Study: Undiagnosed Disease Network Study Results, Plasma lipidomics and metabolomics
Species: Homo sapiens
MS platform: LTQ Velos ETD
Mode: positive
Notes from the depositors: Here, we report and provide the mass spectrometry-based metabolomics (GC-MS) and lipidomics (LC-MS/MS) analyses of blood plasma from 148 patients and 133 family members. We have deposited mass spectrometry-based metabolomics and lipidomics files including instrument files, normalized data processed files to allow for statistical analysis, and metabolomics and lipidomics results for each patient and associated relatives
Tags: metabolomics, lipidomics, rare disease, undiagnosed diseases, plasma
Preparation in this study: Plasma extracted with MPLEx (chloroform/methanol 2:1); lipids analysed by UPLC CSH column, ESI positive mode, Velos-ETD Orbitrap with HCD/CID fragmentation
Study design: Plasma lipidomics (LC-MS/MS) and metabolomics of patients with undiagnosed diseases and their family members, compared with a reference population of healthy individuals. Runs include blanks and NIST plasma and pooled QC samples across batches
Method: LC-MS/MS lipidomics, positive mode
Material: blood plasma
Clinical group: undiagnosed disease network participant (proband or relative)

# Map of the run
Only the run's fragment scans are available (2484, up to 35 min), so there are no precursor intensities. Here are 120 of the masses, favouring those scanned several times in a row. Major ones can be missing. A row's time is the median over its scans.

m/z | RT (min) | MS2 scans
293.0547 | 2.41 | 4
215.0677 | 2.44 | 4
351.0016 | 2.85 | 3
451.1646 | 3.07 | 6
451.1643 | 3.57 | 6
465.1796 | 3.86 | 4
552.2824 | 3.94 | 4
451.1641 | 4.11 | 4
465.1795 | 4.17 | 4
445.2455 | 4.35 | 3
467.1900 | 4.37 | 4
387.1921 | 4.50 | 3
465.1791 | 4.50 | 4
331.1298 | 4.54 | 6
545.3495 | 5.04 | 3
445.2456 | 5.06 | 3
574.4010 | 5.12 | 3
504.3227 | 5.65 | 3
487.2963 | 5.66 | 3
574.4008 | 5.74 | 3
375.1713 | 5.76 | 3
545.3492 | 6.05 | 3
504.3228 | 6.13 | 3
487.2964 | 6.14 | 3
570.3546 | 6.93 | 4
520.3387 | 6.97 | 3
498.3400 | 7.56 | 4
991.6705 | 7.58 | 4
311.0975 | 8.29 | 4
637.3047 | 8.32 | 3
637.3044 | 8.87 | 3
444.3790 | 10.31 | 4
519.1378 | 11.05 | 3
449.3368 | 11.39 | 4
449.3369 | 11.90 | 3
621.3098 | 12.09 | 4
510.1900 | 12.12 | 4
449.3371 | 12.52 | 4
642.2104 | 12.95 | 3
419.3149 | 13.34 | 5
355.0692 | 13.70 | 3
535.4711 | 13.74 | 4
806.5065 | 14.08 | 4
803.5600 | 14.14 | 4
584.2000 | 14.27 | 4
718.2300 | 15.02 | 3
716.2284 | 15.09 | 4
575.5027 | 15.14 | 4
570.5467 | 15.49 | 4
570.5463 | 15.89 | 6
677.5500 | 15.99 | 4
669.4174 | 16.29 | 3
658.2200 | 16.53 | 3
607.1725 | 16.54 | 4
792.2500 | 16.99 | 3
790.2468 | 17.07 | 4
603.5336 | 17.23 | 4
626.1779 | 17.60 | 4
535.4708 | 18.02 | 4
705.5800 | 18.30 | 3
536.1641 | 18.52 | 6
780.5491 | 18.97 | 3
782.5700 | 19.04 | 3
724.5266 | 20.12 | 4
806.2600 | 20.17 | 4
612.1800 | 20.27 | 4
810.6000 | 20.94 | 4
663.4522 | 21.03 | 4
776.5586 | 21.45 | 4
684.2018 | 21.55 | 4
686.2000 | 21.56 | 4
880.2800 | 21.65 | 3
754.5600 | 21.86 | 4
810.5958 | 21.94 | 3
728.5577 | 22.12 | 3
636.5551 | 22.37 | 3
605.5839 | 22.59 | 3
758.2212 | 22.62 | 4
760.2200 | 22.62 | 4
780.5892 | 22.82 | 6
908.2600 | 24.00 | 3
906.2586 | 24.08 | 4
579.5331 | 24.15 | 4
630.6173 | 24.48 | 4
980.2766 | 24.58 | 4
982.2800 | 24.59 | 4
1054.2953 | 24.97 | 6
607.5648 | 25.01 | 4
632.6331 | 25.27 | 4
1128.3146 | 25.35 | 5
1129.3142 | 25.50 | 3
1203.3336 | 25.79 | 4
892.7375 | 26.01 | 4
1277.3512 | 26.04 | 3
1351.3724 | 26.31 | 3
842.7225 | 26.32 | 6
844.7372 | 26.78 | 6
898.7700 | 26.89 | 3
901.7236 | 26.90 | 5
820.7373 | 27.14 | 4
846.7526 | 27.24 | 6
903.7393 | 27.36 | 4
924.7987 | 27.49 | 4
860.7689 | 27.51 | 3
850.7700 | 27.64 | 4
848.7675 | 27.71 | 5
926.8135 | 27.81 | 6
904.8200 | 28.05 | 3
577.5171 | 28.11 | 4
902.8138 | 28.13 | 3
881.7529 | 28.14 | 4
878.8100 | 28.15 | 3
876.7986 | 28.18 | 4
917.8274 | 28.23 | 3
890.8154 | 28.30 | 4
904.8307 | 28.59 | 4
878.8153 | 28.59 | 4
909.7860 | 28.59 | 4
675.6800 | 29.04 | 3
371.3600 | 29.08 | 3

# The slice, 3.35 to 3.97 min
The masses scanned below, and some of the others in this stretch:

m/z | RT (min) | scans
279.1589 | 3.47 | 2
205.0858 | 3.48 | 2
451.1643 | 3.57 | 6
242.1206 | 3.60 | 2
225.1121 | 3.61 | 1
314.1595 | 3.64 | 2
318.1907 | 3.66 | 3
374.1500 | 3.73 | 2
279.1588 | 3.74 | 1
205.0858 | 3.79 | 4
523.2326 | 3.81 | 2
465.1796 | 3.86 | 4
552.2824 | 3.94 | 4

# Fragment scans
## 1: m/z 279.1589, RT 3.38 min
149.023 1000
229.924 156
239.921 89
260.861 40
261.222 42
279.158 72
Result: Ion C16H23O4+, likely [M+H]+ of C16H22O4; structure open. (p = 0.85). Class: Benzene and substituted derivatives.
Peak formulas, by exact mass:
  m/z 149.023 C8H5O3+
  m/z 279.158 precursor

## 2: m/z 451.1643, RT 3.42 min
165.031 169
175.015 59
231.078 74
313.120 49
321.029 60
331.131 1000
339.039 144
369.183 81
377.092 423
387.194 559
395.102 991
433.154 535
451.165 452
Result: Precursor loses H2O to 433.154, C4H8 to 395.102. Ranked ion formulas (unconfirmed): C19H33O8P2+ 0.36.

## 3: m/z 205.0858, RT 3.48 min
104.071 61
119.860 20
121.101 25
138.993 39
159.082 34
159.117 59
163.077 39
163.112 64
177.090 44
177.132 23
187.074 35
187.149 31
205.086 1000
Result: Tentative composition C12H13O3+. A better scan would help confirm this.

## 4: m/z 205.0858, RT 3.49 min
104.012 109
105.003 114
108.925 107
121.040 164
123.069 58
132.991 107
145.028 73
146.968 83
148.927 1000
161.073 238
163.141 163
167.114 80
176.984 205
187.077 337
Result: Tentative composition C12H13O3+. A better scan would help confirm this. Some main peaks are unassigned, so the spectrum may be mixed.

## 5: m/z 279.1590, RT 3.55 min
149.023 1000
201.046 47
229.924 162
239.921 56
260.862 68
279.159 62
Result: Ion C16H23O4+, likely [M+H]+ of C16H22O4; structure open. (p = 0.91).
Peak formulas, by exact mass:
  m/z 149.023 C8H5O3+
  m/z 279.159 precursor

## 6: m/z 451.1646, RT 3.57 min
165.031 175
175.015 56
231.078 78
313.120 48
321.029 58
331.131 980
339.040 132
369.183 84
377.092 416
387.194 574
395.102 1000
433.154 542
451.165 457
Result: Precursor loses H2O to 433.154, C4H8 to 395.102. Ranked ion formulas (unconfirmed): C19H33O8P2+ 0.21.

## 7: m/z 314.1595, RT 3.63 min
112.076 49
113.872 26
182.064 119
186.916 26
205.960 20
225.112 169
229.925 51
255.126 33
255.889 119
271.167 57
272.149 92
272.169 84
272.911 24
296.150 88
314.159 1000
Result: The ion is C15H24NO6+. A better scan would help confirm this.

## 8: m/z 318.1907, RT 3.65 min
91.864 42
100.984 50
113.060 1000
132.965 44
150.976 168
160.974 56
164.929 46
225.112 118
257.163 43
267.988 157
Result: Tentative composition C15H28NO6+. A better scan would help confirm this. (p = 0.83).
Peak formulas, by exact mass:
  m/z 113.060 C6H9O2+
  m/z 225.112 C12H17O4+

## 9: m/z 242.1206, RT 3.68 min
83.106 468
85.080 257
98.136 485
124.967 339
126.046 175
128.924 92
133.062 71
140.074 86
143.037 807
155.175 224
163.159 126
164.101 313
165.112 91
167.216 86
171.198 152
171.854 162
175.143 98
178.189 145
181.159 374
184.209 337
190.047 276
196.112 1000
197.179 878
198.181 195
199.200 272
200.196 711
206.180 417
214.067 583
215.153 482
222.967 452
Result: Tentative composition C12H20NO2S+. A better scan would help confirm this. Some main peaks are unassigned, so the spectrum may be mixed.

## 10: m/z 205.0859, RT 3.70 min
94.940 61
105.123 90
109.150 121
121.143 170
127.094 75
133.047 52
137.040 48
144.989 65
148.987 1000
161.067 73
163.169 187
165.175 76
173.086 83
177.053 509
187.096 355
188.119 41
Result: Tentative composition C12H13O3+. A better scan would help confirm this. Some main peaks are unassigned, so the spectrum may be mixed.

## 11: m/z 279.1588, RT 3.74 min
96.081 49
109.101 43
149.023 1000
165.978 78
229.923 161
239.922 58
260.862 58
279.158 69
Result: Ion C16H23O4+, likely [M+H]+ of C16H22O4; structure open. A better scan would help confirm this. (p = 0.77).
Chance of each structure for C16H22O4 [M+H]+:
  Octyl hydrogen phthalate, CCCCCCCCOC(=O)c1ccccc1C(=O)O 22%
  Diisobutyl phthalate, CC(C)COC(=O)c1ccccc1C(=O)OCC(C)C 6%
  Dibutyl phthalate, CCCCOC(=O)c1ccccc1C(=O)OCCCC 5%
  not listed 67%
Peak formulas, by exact mass:
  m/z 109.101 C8H13+
  m/z 149.023 C8H5O3+
  m/z 279.158 precursor

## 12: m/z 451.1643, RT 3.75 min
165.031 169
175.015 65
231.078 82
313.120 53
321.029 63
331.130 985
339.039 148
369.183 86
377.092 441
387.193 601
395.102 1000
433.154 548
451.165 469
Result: Precursor loses H2O to 433.154, C4H8 to 395.102. Ranked ion formulas (unconfirmed): C19H33O8P2+ 0.36.

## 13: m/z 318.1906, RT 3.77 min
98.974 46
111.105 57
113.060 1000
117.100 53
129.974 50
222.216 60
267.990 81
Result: Tentative composition C15H28NO6+. (p = 0.66).
Peak formulas, by exact mass:
  m/z 113.060 C6H9O2+

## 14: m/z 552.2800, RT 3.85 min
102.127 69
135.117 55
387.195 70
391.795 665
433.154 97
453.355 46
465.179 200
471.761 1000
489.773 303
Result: Fragments with one fitting formula: 135.117 C10H15+, 102.127 C6H16N+.

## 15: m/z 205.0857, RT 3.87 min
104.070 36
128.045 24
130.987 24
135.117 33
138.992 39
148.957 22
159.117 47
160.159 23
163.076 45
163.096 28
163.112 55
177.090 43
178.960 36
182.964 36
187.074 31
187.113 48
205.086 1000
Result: Tentative composition C12H13O3+. A better scan would help confirm this.

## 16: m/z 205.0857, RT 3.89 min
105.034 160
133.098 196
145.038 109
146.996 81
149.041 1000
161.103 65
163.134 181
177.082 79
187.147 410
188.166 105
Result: The ion is C12H13O3+. A better scan would help confirm this. Some main peaks are unassigned, so the spectrum may be mixed.

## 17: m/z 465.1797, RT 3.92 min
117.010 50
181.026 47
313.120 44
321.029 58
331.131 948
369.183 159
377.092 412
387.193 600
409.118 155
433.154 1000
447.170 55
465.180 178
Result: Precursor loses CH4O to 433.154, C4H8 to 409.118. Ranked ion formulas (unconfirmed): C20H35O8P2+ 0.56. Top candidate: [M+H]+ of C20H34O8P2. Assuming C20H35O8P2+: fragment formulas: 447.170 C20H33O7P2+, 433.154 C19H31O7P2+, 409.118 C16H27O8P2+, 377.092 C15H23O7P2+, 369.183 C19H30O5P+, 321.029 C11H15O7P2+, 313.120 C15H22O5P+, 181.026 C5H10O5P+.

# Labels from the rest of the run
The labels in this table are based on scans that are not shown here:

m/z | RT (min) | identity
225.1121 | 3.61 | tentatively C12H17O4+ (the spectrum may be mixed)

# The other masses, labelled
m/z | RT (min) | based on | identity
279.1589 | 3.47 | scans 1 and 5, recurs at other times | probably C16H22O4 [M+H]+ (perhaps background, or a peak's tail)
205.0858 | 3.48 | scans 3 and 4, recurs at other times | tentatively C12H13O3+ (perhaps background, or a peak's tail)
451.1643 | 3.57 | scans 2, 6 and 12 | unassigned
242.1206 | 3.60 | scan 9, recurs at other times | tentatively C12H20NO2S+ (the spectrum may be mixed) (perhaps background, or a peak's tail)
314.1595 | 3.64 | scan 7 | probably C15H24NO6+
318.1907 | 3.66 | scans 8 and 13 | tentatively C15H28NO6+
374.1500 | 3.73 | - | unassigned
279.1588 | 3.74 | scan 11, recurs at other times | probably C16H22O4 [M+H]+ (perhaps background, or a peak's tail)
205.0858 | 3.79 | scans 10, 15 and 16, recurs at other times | tentatively C12H13O3+ (the spectrum may be mixed) (perhaps background, or a peak's tail)
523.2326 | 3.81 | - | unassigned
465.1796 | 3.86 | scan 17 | unassigned
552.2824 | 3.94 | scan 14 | unassigned